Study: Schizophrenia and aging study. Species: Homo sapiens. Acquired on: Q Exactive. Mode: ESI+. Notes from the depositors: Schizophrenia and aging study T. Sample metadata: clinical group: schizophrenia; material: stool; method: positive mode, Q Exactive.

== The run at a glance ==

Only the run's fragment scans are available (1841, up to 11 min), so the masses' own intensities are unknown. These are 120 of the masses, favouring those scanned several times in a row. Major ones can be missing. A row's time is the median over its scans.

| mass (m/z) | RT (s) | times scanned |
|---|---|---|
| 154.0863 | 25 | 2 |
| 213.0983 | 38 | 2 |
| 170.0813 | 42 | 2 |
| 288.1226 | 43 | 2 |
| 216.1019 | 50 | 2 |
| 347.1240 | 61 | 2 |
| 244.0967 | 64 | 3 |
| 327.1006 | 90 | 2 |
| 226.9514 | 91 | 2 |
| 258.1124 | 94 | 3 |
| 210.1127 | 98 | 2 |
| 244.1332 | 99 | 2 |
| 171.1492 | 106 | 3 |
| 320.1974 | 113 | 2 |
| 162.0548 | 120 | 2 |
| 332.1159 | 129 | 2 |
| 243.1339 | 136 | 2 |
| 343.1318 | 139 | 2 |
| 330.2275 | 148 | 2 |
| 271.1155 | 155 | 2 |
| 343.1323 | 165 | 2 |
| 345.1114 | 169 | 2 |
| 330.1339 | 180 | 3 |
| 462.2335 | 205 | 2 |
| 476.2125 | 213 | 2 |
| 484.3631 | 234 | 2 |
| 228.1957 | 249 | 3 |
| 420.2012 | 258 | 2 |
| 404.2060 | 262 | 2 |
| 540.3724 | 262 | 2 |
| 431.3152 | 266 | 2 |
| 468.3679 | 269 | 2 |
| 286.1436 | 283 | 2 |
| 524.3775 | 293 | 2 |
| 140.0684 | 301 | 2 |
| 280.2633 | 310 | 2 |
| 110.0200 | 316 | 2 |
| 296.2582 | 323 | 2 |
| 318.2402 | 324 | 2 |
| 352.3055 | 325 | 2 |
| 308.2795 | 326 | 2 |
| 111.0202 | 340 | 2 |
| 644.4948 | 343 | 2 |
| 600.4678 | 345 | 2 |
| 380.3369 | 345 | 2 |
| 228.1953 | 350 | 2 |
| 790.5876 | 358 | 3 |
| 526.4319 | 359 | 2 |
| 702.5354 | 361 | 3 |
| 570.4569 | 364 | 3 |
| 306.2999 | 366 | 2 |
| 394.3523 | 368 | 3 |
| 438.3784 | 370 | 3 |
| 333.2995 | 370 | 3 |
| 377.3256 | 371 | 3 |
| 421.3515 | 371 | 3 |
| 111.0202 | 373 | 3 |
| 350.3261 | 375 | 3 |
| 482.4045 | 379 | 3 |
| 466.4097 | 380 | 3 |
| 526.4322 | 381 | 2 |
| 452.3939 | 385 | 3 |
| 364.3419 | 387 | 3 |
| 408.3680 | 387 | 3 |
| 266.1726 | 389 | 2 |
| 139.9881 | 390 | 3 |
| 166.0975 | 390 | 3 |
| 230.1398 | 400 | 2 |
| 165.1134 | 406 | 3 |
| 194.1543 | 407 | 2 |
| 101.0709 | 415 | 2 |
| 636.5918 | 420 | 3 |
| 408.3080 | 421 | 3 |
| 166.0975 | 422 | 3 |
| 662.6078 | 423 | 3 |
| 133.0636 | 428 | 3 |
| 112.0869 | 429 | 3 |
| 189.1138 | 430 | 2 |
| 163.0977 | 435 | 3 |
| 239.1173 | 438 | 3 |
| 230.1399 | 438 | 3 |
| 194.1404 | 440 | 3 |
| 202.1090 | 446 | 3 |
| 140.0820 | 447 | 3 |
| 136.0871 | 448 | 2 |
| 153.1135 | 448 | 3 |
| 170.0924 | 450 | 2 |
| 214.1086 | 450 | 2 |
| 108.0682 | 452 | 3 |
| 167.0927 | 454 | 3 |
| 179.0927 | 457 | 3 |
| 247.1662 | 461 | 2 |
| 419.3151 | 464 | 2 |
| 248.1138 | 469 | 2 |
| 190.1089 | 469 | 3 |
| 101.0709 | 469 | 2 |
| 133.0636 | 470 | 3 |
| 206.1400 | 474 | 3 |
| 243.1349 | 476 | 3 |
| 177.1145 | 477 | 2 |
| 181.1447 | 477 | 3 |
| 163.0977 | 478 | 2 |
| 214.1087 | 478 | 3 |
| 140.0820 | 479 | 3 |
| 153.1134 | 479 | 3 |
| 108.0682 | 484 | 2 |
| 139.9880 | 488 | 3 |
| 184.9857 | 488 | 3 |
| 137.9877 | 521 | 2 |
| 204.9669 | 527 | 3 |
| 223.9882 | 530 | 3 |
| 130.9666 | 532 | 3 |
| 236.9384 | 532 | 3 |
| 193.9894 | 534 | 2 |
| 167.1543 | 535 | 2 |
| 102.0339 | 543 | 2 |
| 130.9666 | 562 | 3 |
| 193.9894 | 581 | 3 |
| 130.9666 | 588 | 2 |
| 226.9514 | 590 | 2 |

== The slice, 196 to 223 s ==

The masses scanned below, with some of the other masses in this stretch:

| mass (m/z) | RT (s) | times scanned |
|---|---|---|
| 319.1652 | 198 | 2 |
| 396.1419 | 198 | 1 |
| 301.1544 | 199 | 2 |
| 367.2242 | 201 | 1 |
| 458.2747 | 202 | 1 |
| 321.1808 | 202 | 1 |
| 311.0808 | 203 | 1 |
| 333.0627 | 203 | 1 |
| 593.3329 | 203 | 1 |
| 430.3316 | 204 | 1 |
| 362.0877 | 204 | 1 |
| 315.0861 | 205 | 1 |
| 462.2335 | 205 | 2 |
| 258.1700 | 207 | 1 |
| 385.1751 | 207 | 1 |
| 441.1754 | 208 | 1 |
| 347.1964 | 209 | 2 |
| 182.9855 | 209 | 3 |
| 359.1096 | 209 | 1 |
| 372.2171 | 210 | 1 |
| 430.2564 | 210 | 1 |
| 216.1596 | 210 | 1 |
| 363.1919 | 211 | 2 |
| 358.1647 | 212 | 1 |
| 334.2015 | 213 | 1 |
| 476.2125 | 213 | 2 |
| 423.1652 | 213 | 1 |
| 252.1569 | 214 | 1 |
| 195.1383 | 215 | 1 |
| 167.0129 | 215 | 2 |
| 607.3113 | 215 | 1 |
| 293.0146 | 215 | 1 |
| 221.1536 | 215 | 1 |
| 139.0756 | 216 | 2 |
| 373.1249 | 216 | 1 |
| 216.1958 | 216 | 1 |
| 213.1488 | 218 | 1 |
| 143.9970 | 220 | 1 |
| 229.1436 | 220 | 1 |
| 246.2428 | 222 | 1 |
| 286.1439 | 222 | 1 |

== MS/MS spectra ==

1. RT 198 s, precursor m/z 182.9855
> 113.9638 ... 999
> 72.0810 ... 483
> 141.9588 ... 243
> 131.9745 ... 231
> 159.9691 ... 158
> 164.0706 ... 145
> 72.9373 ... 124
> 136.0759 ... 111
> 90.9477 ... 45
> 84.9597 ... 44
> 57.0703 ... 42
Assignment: Probably not a sample metabolite as such: iron adduct ion, FeC5H7N2O2+.

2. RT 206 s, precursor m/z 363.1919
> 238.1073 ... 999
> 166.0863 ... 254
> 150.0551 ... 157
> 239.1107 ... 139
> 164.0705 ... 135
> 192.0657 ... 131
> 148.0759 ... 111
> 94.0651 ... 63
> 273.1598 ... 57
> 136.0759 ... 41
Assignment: Tentative composition C19H27N2O5+.
Fragment ions:
m/z 94.0651 C6H8N+
m/z 136.0759 C8H10NO+
m/z 148.0759 C9H10NO+
m/z 150.0551 C8H8NO2+
m/z 164.0705 C9H10NO2+ (C10H17NO3 lost)
m/z 166.0863 C9H12NO2+ (C10H15NO3 lost)
m/z 192.0657 C10H10NO3+ (C9H17NO2 lost)
m/z 238.1073 C12H16NO4+ (C7H11NO lost)
m/z 273.1598 C16H21N2O2+ (C3H6O3 lost)

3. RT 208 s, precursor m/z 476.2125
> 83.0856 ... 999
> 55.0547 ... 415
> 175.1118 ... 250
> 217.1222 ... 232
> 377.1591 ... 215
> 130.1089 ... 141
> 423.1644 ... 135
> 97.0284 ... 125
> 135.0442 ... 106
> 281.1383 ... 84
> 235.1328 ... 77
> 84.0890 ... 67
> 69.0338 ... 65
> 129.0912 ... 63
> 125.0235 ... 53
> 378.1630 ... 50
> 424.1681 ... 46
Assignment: Ion C21H34NO11+, likely [M+NH4]+ of C21H30O11; structure open.
Fragment ions:
m/z 55.0547 C4H7+
m/z 69.0338 C4H5O+
m/z 83.0856 C6H11+
m/z 97.0284 C5H5O2+
m/z 125.0235 C6H5O3+
m/z 129.0912 C7H13O2+
m/z 135.0442 C8H7O2+
m/z 175.1118 C12H15O+
m/z 217.1222 C14H17O2+
m/z 235.1328 C14H19O3+
m/z 281.1383 C15H21O5+ (C6H13NO6 lost)
m/z 377.1591 C20H25O7+
m/z 423.1644 C21H27O9+ (2 H2O + NH3 lost)

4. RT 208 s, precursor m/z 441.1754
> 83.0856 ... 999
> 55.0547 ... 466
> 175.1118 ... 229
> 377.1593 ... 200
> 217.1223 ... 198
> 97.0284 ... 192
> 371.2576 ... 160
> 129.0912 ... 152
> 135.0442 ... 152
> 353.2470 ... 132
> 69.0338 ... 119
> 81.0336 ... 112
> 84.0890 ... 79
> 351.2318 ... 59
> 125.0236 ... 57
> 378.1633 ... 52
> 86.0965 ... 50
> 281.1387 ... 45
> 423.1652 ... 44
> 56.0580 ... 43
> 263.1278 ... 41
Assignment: Ion C21H29O10+, likely [M+H]+ of C21H28O10; structure open.
Fragment ions:
m/z 55.0547 C4H7+
m/z 69.0338 C4H5O+
m/z 81.0336 C5H5O+
m/z 83.0856 C6H11+
m/z 97.0284 C5H5O2+
m/z 125.0236 C6H5O3+
m/z 129.0912 C7H13O2+
m/z 135.0442 C8H7O2+
m/z 175.1118 C12H15O+
m/z 217.1223 C14H17O2+
m/z 263.1278 C15H19O4+ (C6H10O6 lost)
m/z 281.1387 C15H21O5+ (C6H8O5 lost)
m/z 377.1593 C20H25O7+ (CH2O2 + H2O lost)
m/z 423.1652 C21H27O9+ (H2O lost)

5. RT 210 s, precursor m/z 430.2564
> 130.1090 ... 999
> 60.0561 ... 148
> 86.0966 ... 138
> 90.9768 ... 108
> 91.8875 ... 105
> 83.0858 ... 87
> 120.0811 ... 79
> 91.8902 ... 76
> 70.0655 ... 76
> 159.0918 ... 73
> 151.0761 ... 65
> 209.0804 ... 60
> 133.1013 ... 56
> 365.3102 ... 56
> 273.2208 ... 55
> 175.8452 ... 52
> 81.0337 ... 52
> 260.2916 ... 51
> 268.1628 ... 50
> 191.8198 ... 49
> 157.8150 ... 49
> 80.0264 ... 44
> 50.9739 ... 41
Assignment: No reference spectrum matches. No confident formula. Low-mass fragments fit 159.0918 C10H11N2+, 133.1013 C10H13+, 120.0811 C8H10N+, 86.0966 C5H12N+, 83.0858 C6H11+, 81.0337 C5H5O+, 70.0655 C4H8N+.

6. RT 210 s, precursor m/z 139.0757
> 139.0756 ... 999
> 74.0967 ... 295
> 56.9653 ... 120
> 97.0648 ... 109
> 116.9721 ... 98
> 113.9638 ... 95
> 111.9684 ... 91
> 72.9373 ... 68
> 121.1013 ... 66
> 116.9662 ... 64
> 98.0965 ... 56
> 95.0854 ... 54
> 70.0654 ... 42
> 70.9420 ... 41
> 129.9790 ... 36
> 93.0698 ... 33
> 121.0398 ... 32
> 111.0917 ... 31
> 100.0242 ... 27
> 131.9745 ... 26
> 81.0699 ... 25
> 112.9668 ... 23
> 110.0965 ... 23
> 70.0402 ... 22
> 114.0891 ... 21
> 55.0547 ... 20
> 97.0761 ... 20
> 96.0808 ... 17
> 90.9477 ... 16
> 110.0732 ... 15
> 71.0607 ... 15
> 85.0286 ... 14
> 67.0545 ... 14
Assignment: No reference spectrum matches. No confident formula. Precursor loses C2H2O to 97.0648, CO2 to 95.0854, CH2O2 to 93.0698. Low-mass fragments fit 97.0761 C5H9N2+, 97.0648 C6H9O+, 95.0854 C7H11+, 93.0698 C7H9+, 81.0699 C6H9+, 74.0967 C4H12N+, 70.0654 C4H8N+, 70.0402 C2H4N3+, 55.0547 C4H7+.

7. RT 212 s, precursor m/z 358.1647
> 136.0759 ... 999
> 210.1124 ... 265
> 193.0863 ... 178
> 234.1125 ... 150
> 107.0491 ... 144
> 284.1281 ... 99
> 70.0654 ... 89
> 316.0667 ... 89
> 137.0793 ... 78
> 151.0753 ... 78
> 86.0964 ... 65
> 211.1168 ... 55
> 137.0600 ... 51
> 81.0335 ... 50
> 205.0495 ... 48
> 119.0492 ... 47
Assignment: The ion is C20H24NO5+.
Fragment ions:
m/z 70.0654 C4H8N+
m/z 81.0335 C5H5O+
m/z 86.0964 C5H12N+
m/z 107.0491 C7H7O+
m/z 119.0492 C8H7O+
m/z 136.0759 C8H10NO+
m/z 137.0600 C8H9O2+
m/z 151.0753 C9H11O2+
m/z 193.0863 C11H13O3+ (C9H11NO2 lost)
m/z 205.0495 C11H9O4+ (C9H15NO lost)
m/z 210.1124 C11H16NO3+ (C9H8O2 lost)
m/z 234.1125 C13H16NO3+ (C7H8O2 lost)
m/z 284.1281 C17H18NO3+ (C3H6O2 lost)

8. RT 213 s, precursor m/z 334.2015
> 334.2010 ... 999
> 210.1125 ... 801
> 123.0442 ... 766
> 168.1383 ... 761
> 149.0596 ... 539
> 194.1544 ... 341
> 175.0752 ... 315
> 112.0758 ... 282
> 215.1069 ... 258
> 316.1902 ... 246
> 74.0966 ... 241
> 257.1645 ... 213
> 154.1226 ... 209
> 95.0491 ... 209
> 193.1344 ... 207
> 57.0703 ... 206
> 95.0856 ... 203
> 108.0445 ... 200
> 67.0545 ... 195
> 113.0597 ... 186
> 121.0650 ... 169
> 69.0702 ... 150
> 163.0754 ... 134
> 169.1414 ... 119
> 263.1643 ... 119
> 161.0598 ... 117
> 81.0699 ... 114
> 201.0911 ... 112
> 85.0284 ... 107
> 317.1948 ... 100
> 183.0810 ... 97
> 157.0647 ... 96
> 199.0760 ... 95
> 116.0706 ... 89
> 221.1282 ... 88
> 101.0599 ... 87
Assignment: Ion C19H28NO4+, likely [M+H]+ of C19H27NO4; structure open.
Fragment ions:
m/z 57.0703 C4H9+
m/z 67.0545 C5H7+
m/z 69.0702 C5H9+
m/z 74.0966 C4H12N+
m/z 81.0699 C6H9+
m/z 85.0284 C4H5O2+
m/z 95.0491 C6H7O+
m/z 95.0856 C7H11+
m/z 101.0599 C5H9O2+
m/z 108.0445 C6H6NO+
m/z 112.0758 C6H10NO+
m/z 113.0597 C6H9O2+
m/z 116.0706 C5H10NO2+
m/z 121.0650 C8H9O+
m/z 123.0442 C7H7O2+
m/z 149.0596 C9H9O2+ (C10H19NO2 lost)
m/z 154.1226 C9H16NO+ (C10H12O3 lost)
m/z 157.0647 C11H9O+ (C8H19NO3 lost)
m/z 161.0598 C10H9O2+ (C9H19NO2 lost)
m/z 163.0754 C10H11O2+ (C9H17NO2 lost)
m/z 168.1383 C10H18NO+ (C9H10O3 lost)
m/z 175.0752 C11H11O2+ (C8H17NO2 lost)
m/z 183.0810 C13H11O+
m/z 194.1544 C12H20NO+ (C7H8O3 lost)
m/z 201.0911 C13H13O2+ (C6H15NO2 lost)
m/z 210.1125 C11H16NO3+ (C8H12O lost)
m/z 215.1069 C14H15O2+ (C5H13NO2 lost)
m/z 263.1643 C16H23O3+ (C3H5NO lost)
m/z 316.1902 C19H26NO3+ (H2O lost)
m/z 334.2010 precursor
Structure candidates for C19H27NO4 [M+H]+, most likely first:
CC(C)CNC(=O)C=CC=CCC(O)CCc1ccc(O)c(O)c1 (in silico), p=0.17
none of these, p=0.83

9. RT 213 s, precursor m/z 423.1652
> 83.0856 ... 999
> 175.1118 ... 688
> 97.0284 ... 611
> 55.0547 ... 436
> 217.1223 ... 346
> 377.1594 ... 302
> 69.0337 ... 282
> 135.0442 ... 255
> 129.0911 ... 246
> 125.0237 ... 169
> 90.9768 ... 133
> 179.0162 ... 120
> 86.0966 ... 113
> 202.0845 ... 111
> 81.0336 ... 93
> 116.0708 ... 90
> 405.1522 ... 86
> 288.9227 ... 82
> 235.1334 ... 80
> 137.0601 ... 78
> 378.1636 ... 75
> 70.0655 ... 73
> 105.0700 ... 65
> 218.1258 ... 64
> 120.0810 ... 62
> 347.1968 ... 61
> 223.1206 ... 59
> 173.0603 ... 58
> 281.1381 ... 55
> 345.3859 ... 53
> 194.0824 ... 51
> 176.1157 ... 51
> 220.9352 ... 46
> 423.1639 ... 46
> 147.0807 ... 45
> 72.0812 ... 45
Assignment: Elutes with scan 3, and together they fit one molecule, C21H30O11, as [M+NH4]+ there and [M+H-2H2O]+ here. Without that clue: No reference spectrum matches. No confident formula. Precursor loses CH2O2 to 377.1594. Low-mass fragments fit 137.0601 C8H9O2+, 129.0911 C7H13O2+, 125.0237 C6H5O3+, 120.0810 C8H10N+, 116.0708 C5H10NO2+, 105.0700 C8H9+, 97.0284 C5H5O2+, 86.0966 C5H12N+, 83.0856 C6H11+, 81.0336 C5H5O+, 70.0655 C4H8N+, 69.0337 C4H5O+, 55.0547 C4H7+.

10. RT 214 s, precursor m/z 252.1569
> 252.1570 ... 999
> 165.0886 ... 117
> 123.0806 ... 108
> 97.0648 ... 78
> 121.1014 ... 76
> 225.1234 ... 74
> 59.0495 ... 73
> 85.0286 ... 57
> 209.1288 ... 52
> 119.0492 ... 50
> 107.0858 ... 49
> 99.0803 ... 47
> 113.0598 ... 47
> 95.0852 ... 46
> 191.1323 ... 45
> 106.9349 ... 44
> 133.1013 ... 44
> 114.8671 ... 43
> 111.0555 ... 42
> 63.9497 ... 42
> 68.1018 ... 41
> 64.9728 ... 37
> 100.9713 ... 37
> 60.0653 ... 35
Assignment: Ion C12H23NNaO3+, likely [M+Na]+ of C12H23NO3; structure open. Another ion of the same compound would help confirm this.
Fragment ions:
m/z 59.0495 C3H7O+ (C9H16NNaO2 lost)
m/z 85.0286 C4H5O2+ (C8H18NNaO lost)
m/z 95.0852 C7H11+ (C5H12NNaO3 lost)
m/z 97.0648 C6H9O+ (C6H14NNaO2 lost)
m/z 99.0803 C6H11O+ (C6H12NNaO2 lost)
m/z 107.0858 C8H11+
m/z 113.0598 C6H9O2+ (C6H14NNaO lost)
m/z 119.0492 C8H7O+
m/z 121.1014 C9H13+
m/z 123.0806 C8H11O+
m/z 133.1013 C10H13+
m/z 165.0886 C8H14NaO2+ (C4H9NO lost)
m/z 252.1570 precursor

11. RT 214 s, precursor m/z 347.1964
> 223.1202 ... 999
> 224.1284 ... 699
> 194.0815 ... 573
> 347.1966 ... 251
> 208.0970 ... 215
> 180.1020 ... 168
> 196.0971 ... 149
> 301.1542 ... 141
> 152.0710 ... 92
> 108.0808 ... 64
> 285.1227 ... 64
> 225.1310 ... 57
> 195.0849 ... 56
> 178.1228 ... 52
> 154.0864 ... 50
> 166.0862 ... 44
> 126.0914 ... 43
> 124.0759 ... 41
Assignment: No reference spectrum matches. Formula candidates: C19H27N2O4+, score 0.71. If right, neutral C19H26N2O4, [M+H]+. Assuming C19H27N2O4+: assigned ions: 301.1542 C17H21N2O3+, 285.1227 C16H17N2O3+, 224.1284 C12H18NO3+, 208.0970 C11H14NO3+, 196.0971 C10H14NO3+, 194.0815 C10H12NO3+, 180.1020 C10H14NO2+, 178.1228 C11H16NO+, 166.0862 C9H12NO2+, 154.0864 C8H12NO2+, 152.0710 C8H10NO2+, 126.0914 C7H12NO+, 124.0759 C7H10NO+, 108.0808 C7H10N+. Precursor loses C2H6O to 301.1542.

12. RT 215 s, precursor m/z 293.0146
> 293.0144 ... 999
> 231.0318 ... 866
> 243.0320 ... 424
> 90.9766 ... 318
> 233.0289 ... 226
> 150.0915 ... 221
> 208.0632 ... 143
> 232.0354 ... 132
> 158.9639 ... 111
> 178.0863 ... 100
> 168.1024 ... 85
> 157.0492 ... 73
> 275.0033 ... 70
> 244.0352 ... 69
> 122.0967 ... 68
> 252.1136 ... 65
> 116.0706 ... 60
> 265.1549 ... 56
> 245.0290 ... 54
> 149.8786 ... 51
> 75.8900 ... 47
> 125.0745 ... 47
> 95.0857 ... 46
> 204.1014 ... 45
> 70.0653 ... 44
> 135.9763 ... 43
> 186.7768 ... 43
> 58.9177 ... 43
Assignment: Tentative composition C13H10ClN2O2S+.
Fragment ions:
m/z 208.0632 C13H8N2O+•
m/z 231.0318 C12H8ClN2O+ (CH2OS lost)
m/z 243.0320 C13H8ClN2O+ (H2OS lost)
m/z 275.0033 C13H8ClN2OS+ (H2O lost)
m/z 293.0144 precursor
Structure candidates for C13H9ClN2O2S [M+H]+, most likely first:
OCc1csc(-c2nc3cc(Cl)ccc3cc2O)n1, p=0.38
OCc1csc(-c2nc3ccccc3c(Cl)c2O)n1, p=0.03
none of these, p=0.59

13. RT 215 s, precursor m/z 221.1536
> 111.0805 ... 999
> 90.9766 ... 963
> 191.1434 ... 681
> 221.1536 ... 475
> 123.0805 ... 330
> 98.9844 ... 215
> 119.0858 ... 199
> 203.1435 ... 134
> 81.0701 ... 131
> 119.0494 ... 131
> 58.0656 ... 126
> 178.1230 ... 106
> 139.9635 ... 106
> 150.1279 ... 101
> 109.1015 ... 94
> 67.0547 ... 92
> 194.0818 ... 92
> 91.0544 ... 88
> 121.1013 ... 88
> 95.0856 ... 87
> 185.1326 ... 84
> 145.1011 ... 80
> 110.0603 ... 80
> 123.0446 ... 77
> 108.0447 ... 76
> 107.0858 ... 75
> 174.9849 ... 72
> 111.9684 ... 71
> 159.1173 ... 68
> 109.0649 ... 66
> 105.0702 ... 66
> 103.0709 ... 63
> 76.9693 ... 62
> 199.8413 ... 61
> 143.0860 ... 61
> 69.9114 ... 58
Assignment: The ion is C14H21O2+.
Fragment ions:
m/z 67.0547 C5H7+ (C9H14O2 lost)
m/z 81.0701 C6H9+ (C8H12O2 lost)
m/z 91.0544 C7H7+ (C7H14O2 lost)
m/z 95.0856 C7H11+ (C7H10O2 lost)
m/z 105.0702 C8H9+ (C6H12O2 lost)
m/z 107.0858 C8H11+ (C6H10O2 lost)
m/z 109.0649 C7H9O+ (C7H12O lost)
m/z 109.1015 C8H13+ (C6H8O2 lost)
m/z 111.0805 C7H11O+ (C7H10O lost)
m/z 119.0494 C8H7O+ (C6H14O lost)
m/z 119.0858 C9H11+ (C5H10O2 lost)
m/z 121.1013 C9H13+ (C5H8O2 lost)
m/z 123.0446 C7H7O2+ (C7H14 lost)
m/z 123.0805 C8H11O+ (C6H10O lost)
m/z 143.0860 C11H11+
m/z 145.1011 C11H13+ (C3H8O2 lost)
m/z 159.1173 C12H15+ (C2H6O2 lost)
m/z 185.1326 C14H17+ (2 H2O lost)
m/z 191.1434 C13H19O+ (CH2O lost)
m/z 203.1435 C14H19O+ (H2O lost)
m/z 221.1536 precursor

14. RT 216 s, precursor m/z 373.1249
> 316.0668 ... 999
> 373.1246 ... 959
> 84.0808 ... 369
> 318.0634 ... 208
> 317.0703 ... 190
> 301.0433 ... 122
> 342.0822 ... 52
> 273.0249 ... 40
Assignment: Ion C19H22ClN4S+, likely [M+H]+ of C19H21ClN4S; structure open. Likely class: Benzodiazepines.
Fragment ions:
m/z 84.0808 C5H10N+
m/z 273.0249 C14H10ClN2S+ (C5H12N2 lost)
m/z 301.0433 C15H12ClN3S+•
m/z 316.0668 C16H15ClN3S+ (C3H7N lost)
m/z 342.0822 C18H17ClN3S+ (CH5N lost)
m/z 373.1246 precursor

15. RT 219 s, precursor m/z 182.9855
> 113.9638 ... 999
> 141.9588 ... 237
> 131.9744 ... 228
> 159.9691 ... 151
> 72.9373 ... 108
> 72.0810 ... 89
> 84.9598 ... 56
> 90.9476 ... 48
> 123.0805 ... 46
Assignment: Reads as inorganic or metal-containing ion.

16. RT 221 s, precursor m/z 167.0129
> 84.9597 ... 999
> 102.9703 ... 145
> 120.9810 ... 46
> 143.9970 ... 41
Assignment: Reads as inorganic or metal-containing ion.

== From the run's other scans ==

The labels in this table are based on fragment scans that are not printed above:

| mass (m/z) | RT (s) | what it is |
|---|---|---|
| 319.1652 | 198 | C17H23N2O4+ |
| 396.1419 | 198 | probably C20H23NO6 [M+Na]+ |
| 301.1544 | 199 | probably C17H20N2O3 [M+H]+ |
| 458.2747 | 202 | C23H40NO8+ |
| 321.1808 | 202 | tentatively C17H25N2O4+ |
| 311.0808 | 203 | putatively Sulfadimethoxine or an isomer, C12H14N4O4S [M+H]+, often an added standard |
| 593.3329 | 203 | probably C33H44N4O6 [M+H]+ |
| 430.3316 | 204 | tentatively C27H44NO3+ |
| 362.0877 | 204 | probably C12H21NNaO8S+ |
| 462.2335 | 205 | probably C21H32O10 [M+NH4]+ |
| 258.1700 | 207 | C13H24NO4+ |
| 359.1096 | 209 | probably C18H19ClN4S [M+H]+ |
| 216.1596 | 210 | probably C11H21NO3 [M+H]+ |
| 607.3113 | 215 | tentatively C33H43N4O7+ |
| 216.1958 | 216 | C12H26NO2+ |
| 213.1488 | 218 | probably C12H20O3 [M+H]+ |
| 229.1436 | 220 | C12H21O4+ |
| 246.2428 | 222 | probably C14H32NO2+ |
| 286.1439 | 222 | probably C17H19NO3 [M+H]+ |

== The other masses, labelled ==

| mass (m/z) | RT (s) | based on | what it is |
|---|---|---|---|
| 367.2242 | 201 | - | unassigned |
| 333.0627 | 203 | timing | probably [M+Na]+ of the molecule that gives 311.0808 (putatively Sulfadimethoxine or an isomer), often an added standard |
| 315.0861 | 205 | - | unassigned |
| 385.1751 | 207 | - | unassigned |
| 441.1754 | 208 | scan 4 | probably C21H28O10 [M+H]+ |
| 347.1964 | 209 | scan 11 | unassigned |
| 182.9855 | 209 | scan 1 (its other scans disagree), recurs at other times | probably an iron adduct ion (perhaps background, or a peak's tail) |
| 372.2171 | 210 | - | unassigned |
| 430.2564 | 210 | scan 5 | unassigned |
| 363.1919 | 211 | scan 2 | tentatively C19H27N2O5+ |
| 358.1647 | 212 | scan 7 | C20H24NO5+ |
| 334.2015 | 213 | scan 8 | probably C19H27NO4 [M+H]+ |
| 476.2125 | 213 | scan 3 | probably C21H30O11 [M+NH4]+ |
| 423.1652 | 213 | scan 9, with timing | probably [M+H-2H2O]+ of the molecule that gives 476.2125 (C21H30O11) |
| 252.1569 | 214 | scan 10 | probably C12H23NO3 [M+Na]+ |
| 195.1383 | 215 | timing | probably [M+H-H2O]+ of the molecule that gives 213.1488 (C12H20O3) |
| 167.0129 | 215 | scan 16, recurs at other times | probably an inorganic or metal-containing ion (perhaps background, or a peak's tail) |
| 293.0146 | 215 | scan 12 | tentatively C13H10ClN2O2S+ |
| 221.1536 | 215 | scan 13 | C14H21O2+ |
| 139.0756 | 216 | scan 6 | unassigned |
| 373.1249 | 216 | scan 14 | probably C19H21ClN4S [M+H]+ |
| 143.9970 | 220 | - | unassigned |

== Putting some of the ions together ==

- At 203 s, 2 masses probably come from one molecule, putatively Sulfadimethoxine or an isomer (C12H14N4O4S), often an added standard: 311.0808 [M+H]+ and 333.0627 [M+Na]+.
- At 213 s, 2 masses probably come from one molecule, C21H30O11: 476.2125 [M+NH4]+ and 423.1652 [M+H-2H2O]+.
- At 218 s, 2 masses probably come from one molecule, C12H20O3: 213.1488 [M+H]+ and 195.1383 [M+H-H2O]+.